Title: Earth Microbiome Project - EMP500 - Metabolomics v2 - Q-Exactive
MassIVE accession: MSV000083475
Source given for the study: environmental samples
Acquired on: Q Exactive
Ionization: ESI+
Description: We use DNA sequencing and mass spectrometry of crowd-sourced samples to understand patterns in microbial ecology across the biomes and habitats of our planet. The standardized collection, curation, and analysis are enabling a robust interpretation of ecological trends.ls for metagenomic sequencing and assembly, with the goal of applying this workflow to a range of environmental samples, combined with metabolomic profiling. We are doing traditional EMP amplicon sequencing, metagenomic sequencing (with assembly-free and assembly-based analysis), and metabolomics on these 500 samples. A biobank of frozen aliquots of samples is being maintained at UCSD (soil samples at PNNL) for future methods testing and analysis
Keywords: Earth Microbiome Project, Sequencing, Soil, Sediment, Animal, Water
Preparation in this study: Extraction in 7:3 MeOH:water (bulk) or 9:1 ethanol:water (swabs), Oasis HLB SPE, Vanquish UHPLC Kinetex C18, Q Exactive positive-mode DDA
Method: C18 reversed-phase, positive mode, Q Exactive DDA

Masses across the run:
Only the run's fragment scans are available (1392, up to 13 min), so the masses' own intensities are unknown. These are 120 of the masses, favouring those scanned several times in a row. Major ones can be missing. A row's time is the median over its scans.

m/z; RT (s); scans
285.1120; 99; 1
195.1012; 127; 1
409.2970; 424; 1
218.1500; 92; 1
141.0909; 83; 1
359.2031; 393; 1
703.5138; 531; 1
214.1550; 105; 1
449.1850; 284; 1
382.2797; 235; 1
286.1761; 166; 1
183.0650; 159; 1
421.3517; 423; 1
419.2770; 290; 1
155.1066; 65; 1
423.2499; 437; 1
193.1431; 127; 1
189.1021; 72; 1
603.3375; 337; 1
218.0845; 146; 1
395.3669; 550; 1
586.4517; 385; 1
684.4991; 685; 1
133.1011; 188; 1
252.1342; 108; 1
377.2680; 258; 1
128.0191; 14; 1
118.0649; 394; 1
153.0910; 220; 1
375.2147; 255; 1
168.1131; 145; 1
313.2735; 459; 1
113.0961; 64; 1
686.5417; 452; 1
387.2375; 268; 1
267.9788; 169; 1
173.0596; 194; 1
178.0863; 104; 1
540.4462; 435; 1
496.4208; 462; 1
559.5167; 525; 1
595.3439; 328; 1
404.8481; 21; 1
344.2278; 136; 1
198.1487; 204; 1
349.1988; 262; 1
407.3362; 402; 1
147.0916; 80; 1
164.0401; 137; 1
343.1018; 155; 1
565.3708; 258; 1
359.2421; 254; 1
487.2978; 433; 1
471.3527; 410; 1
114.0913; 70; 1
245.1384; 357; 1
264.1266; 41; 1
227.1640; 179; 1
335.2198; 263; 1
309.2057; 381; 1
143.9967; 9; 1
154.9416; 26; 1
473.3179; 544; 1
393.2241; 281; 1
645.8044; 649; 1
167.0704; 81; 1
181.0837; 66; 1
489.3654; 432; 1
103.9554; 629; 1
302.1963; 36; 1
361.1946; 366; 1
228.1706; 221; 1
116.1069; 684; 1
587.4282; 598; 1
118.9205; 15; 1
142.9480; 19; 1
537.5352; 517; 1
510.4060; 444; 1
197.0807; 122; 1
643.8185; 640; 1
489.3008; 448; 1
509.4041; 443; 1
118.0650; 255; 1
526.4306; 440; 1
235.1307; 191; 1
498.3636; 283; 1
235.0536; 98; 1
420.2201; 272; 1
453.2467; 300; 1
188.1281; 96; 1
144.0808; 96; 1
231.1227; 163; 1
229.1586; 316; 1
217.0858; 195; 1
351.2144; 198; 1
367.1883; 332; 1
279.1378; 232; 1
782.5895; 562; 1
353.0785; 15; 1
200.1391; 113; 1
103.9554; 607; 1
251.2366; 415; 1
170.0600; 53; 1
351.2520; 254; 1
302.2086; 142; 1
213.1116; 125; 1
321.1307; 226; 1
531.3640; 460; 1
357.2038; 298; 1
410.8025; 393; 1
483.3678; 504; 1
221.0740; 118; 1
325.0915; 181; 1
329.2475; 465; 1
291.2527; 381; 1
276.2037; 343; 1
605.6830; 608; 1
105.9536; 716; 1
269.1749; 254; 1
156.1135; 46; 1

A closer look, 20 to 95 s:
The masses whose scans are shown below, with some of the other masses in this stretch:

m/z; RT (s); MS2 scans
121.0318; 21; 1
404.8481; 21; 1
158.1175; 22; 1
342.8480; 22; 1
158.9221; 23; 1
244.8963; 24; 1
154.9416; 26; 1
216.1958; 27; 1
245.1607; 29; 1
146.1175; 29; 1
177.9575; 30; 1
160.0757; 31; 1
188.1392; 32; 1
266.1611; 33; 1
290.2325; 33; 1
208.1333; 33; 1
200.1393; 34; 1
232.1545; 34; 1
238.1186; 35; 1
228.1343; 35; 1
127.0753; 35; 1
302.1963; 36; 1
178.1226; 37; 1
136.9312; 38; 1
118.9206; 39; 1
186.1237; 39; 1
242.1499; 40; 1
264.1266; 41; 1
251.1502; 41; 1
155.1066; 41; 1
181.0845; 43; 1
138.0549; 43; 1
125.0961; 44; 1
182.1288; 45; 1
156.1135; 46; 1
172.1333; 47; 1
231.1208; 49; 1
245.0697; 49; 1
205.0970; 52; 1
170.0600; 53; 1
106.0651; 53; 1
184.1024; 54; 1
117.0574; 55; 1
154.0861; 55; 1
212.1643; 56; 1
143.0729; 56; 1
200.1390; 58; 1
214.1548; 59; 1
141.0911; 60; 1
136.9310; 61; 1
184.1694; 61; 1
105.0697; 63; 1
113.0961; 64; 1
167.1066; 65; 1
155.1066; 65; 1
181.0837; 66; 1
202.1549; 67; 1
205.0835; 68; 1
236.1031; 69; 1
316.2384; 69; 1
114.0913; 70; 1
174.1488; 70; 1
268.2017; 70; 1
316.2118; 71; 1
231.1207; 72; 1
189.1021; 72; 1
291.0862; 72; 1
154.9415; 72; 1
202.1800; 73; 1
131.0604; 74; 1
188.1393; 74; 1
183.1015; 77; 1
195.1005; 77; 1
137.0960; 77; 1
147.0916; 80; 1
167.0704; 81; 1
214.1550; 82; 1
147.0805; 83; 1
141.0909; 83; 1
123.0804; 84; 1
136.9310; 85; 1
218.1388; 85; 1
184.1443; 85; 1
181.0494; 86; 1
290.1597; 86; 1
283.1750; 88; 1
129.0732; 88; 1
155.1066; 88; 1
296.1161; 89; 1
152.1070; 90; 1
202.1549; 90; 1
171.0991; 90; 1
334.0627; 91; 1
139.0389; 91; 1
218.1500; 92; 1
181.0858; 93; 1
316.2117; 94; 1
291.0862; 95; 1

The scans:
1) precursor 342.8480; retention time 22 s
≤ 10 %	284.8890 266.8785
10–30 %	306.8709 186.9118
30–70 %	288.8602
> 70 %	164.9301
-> Likely inorganic or metal-containing ion.

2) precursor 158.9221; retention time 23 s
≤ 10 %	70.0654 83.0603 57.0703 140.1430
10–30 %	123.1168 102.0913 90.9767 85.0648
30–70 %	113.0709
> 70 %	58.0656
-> Unknown.

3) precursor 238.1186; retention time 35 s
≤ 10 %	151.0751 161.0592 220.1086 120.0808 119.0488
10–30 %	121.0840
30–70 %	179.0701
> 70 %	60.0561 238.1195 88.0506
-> Ion C11H16N3O3+, likely [M+H]+ of C11H15N3O3; structure open.
Peaks: 119.0488 C8H7O+ | 120.0808 C8H10N+ | 151.0751 C9H11O2+ (C2H5N3O lost) | 161.0592 C10H9O2+ (CH7N3O lost) | 179.0701 C10H11O3+ (CH5N3 lost) | 220.1086 C11H14N3O2+ (H2O lost) | 238.1195 C11H16N3O3+ precursor

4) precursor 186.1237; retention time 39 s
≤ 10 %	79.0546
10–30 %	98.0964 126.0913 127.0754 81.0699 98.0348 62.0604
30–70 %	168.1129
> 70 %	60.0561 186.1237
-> Ion C8H16N3O2+, likely [M+H]+ of C8H15N3O2; structure open.
Peaks: 79.0546 C6H7+ | 81.0699 C6H9+ | 98.0348 C3H4N3O+ (C5H12O lost) | 98.0964 C6H12N+ (C2H4N2O2 lost) | 126.0913 C7H12NO+ (CH4N2O lost) | 127.0754 C7H11O2+ (CH5N3 lost) | 168.1129 C8H14N3O+ (H2O lost) | 186.1237 C8H16N3O2+ precursor

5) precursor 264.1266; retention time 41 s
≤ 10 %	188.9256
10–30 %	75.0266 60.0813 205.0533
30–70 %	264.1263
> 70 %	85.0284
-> Ion formula C11H22NO4S+; adduct and structure open.
Peaks: 60.0813 C3H10N+ | 75.0266 C3H7S+ | 85.0284 C4H5O2+ | 205.0533 C8H13O4S+ (C3H9N lost) | 264.1263 C11H22NO4S+ precursor

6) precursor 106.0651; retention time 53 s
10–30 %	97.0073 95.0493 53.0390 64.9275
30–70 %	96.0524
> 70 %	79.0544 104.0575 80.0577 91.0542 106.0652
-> Mass differences fit HCN to 79.0544. Small ions: 91.0542 C7H7+, 79.0544 C6H7+, 53.0390 C4H5+.

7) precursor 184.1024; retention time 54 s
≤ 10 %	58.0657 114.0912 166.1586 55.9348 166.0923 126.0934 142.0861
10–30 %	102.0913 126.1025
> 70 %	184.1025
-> Mass differences fit H2O to 166.0923.

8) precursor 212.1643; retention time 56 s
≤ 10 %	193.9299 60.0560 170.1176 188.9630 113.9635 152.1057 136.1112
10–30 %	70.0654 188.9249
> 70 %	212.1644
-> Ion C12H22NO2+, likely [M+H]+ of C12H21NO2; structure open.
Peaks: 70.0654 C4H8N+ | 136.1112 C9H14N+ (C3H8O2 lost) | 170.1176 C9H16NO2+ (C3H6 lost) | 212.1644 C12H22NO2+ precursor

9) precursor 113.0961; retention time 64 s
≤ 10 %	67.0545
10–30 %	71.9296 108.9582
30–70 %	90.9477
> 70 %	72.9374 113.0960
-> Best ion formula, uncertain: C7H13O+. Some main peaks are unassigned, so the spectrum may be mixed.

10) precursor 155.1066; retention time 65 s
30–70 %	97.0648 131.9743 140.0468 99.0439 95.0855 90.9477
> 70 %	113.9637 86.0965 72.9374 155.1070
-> Mass differences fit C4H8 to 99.0439, C2H4O2 to 95.0855. Small ions: 99.0439 C5H7O2+, 97.0648 C6H9O+, 95.0855 C7H11+, 86.0965 C5H12N+.

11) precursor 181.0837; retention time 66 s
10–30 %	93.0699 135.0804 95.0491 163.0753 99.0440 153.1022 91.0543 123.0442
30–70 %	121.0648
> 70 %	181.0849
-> Small ions: 123.0442 C7H7O2+, 99.0440 C5H7O2+.

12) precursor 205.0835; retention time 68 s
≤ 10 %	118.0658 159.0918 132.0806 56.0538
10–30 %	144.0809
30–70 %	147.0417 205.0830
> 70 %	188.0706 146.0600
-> Best ion formula, uncertain: C10H14NaO3+. This scan alone may not settle the call. Some main peaks are unassigned, so the spectrum may be mixed.

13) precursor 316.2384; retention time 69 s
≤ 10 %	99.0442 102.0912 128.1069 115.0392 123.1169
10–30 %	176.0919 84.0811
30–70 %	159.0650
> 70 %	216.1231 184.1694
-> Small ions: 128.1069 C7H14NO+, 102.0912 C5H12NO+, 99.0442 C5H7O2+, 84.0811 C5H10N+.

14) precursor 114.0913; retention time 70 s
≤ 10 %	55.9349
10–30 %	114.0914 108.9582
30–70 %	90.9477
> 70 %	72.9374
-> Best ion formula, uncertain: C6H12NO+. Some main peaks are unassigned, so the spectrum may be mixed.

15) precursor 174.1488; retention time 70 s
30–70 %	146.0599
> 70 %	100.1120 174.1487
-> Ion C9H20NO2+, likely [M+H]+ of C9H19NO2; structure open. This scan alone may not settle the call.
Peaks: 100.1120 C6H14N+ (C3H6O2 lost) | 174.1487 C9H20NO2+ precursor

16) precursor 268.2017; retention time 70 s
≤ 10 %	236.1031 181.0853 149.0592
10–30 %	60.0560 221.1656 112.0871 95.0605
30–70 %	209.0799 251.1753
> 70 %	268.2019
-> Ion C14H26N3O2+, likely [M+H]+ of C14H25N3O2; structure open.
Peaks: 95.0605 C5H7N2+ | 112.0871 C5H10N3+ | 221.1656 C13H21N2O+ (CH5NO lost) | 251.1753 C14H23N2O2+ (NH3 lost) | 268.2019 C14H26N3O2+ precursor

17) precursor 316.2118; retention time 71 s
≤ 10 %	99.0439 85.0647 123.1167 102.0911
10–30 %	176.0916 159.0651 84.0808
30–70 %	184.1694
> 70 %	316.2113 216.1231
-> Tentatively COC(=O)CCC(=O)OCCN1C(C)(C)CC(O)CC1(C)C (C16H29NO5, [M+H]+).
Possible structures for C16H29NO5 [M+H]+ (probability): COC(=O)CCC(=O)OCCN1C(C)(C)CC(O)CC1(C)C 0.64 | C=C(CC(=O)OC)OOCCN1C(C)(C)CC(O)CC1(C)C 0.06 | COC(=O)CCC(=O)OCCN1C(C)(C)CCC(O)C1(C)C 0.03 | other 0.27
Peaks: 84.0808 C5H10N+ | 85.0647 C5H9O+ | 99.0439 C5H7O2+ | 102.0911 C5H12NO+ | 123.1167 C9H15+ | 159.0651 C7H11O4+ | 176.0916 C7H14NO4+ | 184.1694 C11H22NO+ | 216.1231 C10H18NO4+ | 316.2113 C16H30NO5+ precursor

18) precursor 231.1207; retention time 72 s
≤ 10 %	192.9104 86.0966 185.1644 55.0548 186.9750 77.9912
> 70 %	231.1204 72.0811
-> Best ion formula, uncertain: C9H20NaO5+. Another ion of the same compound would help confirm this.

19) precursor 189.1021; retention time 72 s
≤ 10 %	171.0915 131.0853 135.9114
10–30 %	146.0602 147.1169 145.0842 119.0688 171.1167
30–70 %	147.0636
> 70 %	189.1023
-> Likely siloxane background ion.

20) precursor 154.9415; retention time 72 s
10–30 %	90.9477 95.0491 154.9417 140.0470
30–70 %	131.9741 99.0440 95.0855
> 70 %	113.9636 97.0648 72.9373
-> Likely inorganic or metal-containing ion. This scan alone may not settle the call.

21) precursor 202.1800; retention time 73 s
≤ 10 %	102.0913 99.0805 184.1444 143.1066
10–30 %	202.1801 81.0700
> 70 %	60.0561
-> Best ion formula, uncertain: C11H24NO2+.
Peaks: 81.0700 C6H9+ | 99.0805 C6H11O+ | 102.0913 C5H12NO+ | 143.1066 C8H15O2+ (C3H9N lost) | 202.1801 C11H24NO2+ precursor

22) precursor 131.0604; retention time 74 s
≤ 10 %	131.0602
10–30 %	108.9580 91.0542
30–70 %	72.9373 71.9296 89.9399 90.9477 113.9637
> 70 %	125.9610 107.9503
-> Best ion formula, uncertain: C8H7N2+. May be an in-source fragment. Some main peaks are unassigned, so the spectrum may be mixed.

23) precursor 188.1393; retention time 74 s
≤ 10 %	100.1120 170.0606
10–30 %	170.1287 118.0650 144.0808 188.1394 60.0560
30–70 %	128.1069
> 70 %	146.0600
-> Ion formula C8H18N3O2+; adduct and structure open. This scan alone may not settle the call. Some main peaks are unassigned, so the spectrum may be mixed.

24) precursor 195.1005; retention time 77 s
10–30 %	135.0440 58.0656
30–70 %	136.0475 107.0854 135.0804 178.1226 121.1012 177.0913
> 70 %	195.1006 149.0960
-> Ion C11H15O3+, likely [M+H]+ of C11H14O3; structure open.
Possible structures for C11H14O3 [M+H]+ (probability): Galiellalactone, CC1C=C2C(=O)OC3CCC(C1)C23O 0.18 | Dehydrololiolide, (R)-, CC1(C)CC(=O)CC2(C)OC(=O)C=C12 0.06 | 4a,5-dimethyl-4,5,6,7-tetrahydroisochromene-1,3-dione, CC1CCC=C2C(=O)OC(=O)CC21C 0.04 | 8-methyl-2-oxatricyclo[6.3.0.01,5]undecane-3,9-dione, CC12CCC3CC(=O)OC31CCC2=O 0.03 | other 0.69
Peaks: 107.0854 C8H11+ (C3H4O3 lost) | 121.1012 C9H13+ (C2H2O3 lost) | 135.0440 C8H7O2+ (C3H8O lost) | 135.0804 C9H11O+ (C2H4O2 lost) | 149.0960 C10H13O+ (CH2O2 lost) | 177.0913 C11H13O2+ (H2O lost) | 195.1006 C11H15O3+ precursor

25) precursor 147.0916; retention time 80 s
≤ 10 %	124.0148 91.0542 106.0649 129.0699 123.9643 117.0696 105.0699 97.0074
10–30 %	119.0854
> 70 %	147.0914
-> Ion C9H11N2+, likely [M+H]+ of C9H10N2; structure open.

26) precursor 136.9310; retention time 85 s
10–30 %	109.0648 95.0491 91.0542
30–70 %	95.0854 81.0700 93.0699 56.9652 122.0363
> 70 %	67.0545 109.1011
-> Mass differences fit HPO3 to 56.9652.

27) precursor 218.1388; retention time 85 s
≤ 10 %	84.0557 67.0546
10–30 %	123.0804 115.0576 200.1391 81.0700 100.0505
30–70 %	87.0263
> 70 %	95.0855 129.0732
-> Best ion formula, uncertain: C10H20NO4+.

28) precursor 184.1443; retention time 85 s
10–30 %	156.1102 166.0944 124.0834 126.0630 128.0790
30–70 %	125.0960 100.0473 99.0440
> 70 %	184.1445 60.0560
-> Ion formula C9H18N3O+; adduct and structure open. Another ion of the same compound would help confirm this.

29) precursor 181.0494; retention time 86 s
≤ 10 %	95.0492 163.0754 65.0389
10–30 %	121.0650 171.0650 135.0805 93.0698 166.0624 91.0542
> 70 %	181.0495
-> Likely Syringic acid, COc1cc(C(=O)O)cc(OC)c1O or a close isomer (C9H10O5, [M+H-H2O]+).
Possible structures for C9H10O5 [M+H-H2O]+ (probability): Syringic acid, COc1cc(C(=O)O)cc(OC)c1O 0.49 | 3-Hydroxy-4,5-dimethoxybenzoic acid, COc1cc(C(=O)O)cc(O)c1OC 0.04 | other 0.47
Peaks: 65.0389 C5H5+ | 91.0542 C7H7+ (C2H2O4 lost) | 93.0698 C7H9+ (C2O4 lost) | 95.0492 C6H7O+ (C3H2O3 lost) | 181.0495 C9H9O4+ precursor

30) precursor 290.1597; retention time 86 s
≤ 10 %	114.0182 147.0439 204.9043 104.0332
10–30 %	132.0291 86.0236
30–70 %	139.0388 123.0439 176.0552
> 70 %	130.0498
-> Ion C13H24NO6+, likely [M+H]+ of C13H23NO6; structure open.
Peaks: 86.0236 C3H4NO2+ | 104.0332 C3H6NO3+ | 114.0182 C4H4NO3+ | 123.0439 C7H7O2+ | 130.0498 C5H8NO3+ | 132.0291 C4H6NO4+ | 139.0388 C7H7O3+ | 147.0439 C9H7O2+ | 176.0552 C6H10NO5+

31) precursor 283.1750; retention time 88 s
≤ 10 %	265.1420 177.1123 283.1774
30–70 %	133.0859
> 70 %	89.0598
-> [M+H]+ of C12H26O7, probably Hexaethylene glycol, OCCOCCOCCOCCOCCOCCO. Likely class: Organooxygen compounds.
Possible structures for C12H26O7 [M+H]+ (probability): Hexaethylene glycol, OCCOCCOCCOCCOCCOCCO 0.83 | other 0.17
Peaks: 89.0598 C4H9O2+ (*CCOCCO) | 133.0859 C6H13O3+ (*CCOCCOCCO) | 177.1123 C8H17O4+ (*CCOCCOCCOCCO) | 283.1774 C12H27O7+ precursor

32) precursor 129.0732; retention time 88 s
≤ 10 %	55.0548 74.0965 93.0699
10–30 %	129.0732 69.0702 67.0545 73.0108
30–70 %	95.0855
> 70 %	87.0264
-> Ion formula C7H13S+; adduct and structure open.
Peaks: 55.0548 C4H7+ (C3H6S lost) | 67.0545 C5H7+ (C2H6S lost) | 69.0702 C5H9+ (C2H4S lost) | 73.0108 C3H5S+ (C4H8 lost) | 87.0264 C4H7S+ (C3H6 lost) | 93.0699 C7H9+ | 95.0855 C7H11+ (H2S lost) | 129.0732 C7H13S+ precursor

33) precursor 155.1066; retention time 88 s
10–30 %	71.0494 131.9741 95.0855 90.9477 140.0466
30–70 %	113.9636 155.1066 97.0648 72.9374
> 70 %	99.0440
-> Ion C9H15O2+, likely [M+H]+ of C9H14O2; structure open.
Peaks: 71.0494 C4H7O+ (C5H8O lost) | 95.0855 C7H11+ (C2H4O2 lost) | 97.0648 C6H9O+ (C3H6O lost) | 99.0440 C5H7O2+ (C4H8 lost) | 155.1066 C9H15O2+ precursor

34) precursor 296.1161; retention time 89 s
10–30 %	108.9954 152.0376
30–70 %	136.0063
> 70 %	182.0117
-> Ion C11H22NO6S+, likely [M+H]+ of C11H21NO6S; structure open.
Possible structures for C11H21NO6S [M+H]+ (probability): CCCCCC(=O)CC(NCCS(=O)(=O)O)C(=O)O (in silico) 0.19 | other 0.81
Peaks: 108.9954 C2H5O3S+ | 136.0063 C3H6NO3S+ | 152.0376 C4H10NO3S+ | 182.0117 C4H8NO5S+

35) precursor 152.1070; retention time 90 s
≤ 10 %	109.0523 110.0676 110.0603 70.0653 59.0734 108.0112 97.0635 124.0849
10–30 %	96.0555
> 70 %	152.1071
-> Best ion formula, uncertain: C9H14NO+.

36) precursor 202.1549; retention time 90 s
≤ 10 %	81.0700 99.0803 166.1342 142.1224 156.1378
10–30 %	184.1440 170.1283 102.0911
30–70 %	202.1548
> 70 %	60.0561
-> Ion C9H20N3O2+, likely [M+H]+ of C9H19N3O2; structure open.
Peaks: 81.0700 C6H9+ | 99.0803 C6H11O+ | 102.0911 C5H12NO+ | 142.1224 C8H16NO+ (CH4N2O lost) | 166.1342 C9H16N3+ (2 H2O lost) | 170.1283 C8H16N3O+ (CH4O lost) | 184.1440 C9H18N3O+ (H2O lost) | 202.1548 C9H20N3O2+ precursor

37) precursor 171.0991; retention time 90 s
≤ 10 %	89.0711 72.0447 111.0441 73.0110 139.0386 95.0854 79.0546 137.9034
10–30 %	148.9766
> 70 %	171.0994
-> Small ions: 111.0441 C6H7O2+.

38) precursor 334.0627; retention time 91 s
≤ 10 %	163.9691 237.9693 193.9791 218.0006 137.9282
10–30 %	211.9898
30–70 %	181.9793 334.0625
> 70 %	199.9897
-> Tentative formulas, best first: C20H13ClNO2+ 0.84.

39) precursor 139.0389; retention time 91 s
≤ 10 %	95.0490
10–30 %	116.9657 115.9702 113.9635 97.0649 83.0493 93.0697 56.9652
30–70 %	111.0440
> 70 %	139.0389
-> Ion C7H7O3+, likely [M+H]+ of C7H6O3; structure open.

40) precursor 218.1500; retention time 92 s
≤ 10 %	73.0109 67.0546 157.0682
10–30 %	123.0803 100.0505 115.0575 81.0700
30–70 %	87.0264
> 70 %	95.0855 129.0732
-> Best ion formula, uncertain: C9H20N3O3+.
Peaks: 67.0546 C5H7+ | 81.0700 C6H9+ | 95.0855 C7H11+ | 100.0505 C3H6N3O+ | 123.0803 C8H11O+

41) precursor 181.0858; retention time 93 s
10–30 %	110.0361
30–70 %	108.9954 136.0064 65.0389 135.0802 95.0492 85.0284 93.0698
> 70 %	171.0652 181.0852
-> Ion formula C10H13O3+; adduct and structure open.
Peaks: 65.0389 C5H5+ | 85.0284 C4H5O2+ (C6H8O lost) | 93.0698 C7H9+ (C3H4O3 lost) | 95.0492 C6H7O+ (C4H6O2 lost) | 110.0361 C6H6O2+• | 135.0802 C9H11O+ (CH2O2 lost) | 181.0852 C10H13O3+ precursor

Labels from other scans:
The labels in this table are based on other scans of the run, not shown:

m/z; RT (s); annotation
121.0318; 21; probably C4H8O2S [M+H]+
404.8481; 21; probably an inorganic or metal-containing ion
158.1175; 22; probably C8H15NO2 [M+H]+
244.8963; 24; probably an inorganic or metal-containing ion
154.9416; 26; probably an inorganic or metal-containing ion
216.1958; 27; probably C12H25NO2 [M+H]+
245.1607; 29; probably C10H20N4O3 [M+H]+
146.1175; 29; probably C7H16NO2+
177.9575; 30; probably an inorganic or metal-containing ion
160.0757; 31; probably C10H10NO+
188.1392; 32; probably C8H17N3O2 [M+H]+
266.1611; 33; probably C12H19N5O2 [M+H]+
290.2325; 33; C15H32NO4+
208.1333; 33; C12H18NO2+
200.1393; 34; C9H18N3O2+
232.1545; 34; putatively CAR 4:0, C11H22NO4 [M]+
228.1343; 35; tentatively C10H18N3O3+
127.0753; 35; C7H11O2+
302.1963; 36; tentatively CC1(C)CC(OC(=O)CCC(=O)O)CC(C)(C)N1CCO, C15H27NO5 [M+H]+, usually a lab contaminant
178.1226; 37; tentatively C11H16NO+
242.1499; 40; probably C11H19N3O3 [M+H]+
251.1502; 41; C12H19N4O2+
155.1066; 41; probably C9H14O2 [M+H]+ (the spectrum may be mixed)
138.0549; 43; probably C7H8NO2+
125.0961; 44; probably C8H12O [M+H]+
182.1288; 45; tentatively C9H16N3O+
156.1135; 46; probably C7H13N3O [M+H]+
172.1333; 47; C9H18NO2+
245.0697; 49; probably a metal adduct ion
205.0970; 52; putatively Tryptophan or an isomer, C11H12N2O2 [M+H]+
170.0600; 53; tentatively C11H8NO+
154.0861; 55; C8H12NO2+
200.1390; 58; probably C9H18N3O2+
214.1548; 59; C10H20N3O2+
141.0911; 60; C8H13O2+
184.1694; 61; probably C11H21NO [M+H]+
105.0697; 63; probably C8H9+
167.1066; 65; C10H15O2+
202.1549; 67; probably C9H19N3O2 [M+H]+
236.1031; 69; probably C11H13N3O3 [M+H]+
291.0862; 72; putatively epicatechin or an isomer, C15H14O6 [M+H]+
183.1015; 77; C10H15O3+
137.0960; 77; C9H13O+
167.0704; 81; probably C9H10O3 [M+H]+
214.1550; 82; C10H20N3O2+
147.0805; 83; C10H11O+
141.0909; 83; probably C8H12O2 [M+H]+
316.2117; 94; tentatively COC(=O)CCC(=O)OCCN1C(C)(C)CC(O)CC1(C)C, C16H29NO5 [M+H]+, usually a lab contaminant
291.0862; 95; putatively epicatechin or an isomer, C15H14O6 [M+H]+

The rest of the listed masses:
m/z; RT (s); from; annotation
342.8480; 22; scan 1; probably an inorganic or metal-containing ion
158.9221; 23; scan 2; unknown
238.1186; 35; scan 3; probably C11H15N3O3 [M+H]+
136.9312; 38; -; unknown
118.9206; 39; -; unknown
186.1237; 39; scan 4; probably C8H15N3O2 [M+H]+
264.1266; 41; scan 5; C11H22NO4S+
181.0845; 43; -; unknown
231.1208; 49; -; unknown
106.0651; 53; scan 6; unknown
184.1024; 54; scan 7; unknown
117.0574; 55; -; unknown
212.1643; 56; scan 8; probably C12H21NO2 [M+H]+
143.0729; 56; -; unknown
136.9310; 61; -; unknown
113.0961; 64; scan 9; tentatively C7H13O+ (the spectrum may be mixed)
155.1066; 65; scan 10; unknown
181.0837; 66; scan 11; unknown
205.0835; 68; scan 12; tentatively C10H14NaO3+ (the spectrum may be mixed)
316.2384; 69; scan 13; unknown
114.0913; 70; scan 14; tentatively C6H12NO+ (the spectrum may be mixed)
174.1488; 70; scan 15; probably C9H19NO2 [M+H]+
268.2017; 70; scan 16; probably C14H25N3O2 [M+H]+
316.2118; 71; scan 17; tentatively COC(=O)CCC(=O)OCCN1C(C)(C)CC(O)CC1(C)C, C16H29NO5 [M+H]+, usually a lab contaminant
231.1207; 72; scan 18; tentatively C9H20NaO5+
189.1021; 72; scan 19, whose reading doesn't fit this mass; unknown
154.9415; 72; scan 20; probably an inorganic or metal-containing ion
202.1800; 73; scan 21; tentatively C11H24NO2+
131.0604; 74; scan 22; tentatively C8H7N2+ (the spectrum may be mixed)
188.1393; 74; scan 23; probably C8H18N3O2+ (the spectrum may be mixed)
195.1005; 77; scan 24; probably C11H14O3 [M+H]+
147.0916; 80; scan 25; probably C9H10N2 [M+H]+
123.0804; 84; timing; probably [M+H-H2O]+ of the molecule that gives 141.0909 (C8H12O2)
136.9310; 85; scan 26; unknown
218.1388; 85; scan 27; tentatively C10H20NO4+
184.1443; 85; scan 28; probably C9H18N3O+
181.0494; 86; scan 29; likely Syringic acid or an isomer, C9H10O5 [M+H-H2O]+
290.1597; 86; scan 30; probably C13H23NO6 [M+H]+
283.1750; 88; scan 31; likely Hexaethylene glycol, C12H26O7 [M+H]+, usually a lab contaminant
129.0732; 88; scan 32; C7H13S+
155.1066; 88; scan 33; probably C9H14O2 [M+H]+
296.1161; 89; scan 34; probably C11H21NO6S [M+H]+
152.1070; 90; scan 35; tentatively C9H14NO+
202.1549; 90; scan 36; probably C9H19N3O2 [M+H]+
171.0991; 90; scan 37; unknown
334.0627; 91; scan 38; unknown
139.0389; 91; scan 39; probably C7H6O3 [M+H]+
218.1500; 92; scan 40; tentatively C9H20N3O3+
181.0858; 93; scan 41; C10H13O3+

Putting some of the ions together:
- At 83 s, 2 masses probably come from one molecule, C8H12O2: 141.0909 [M+H]+ and 123.0804 [M+H-H2O]+.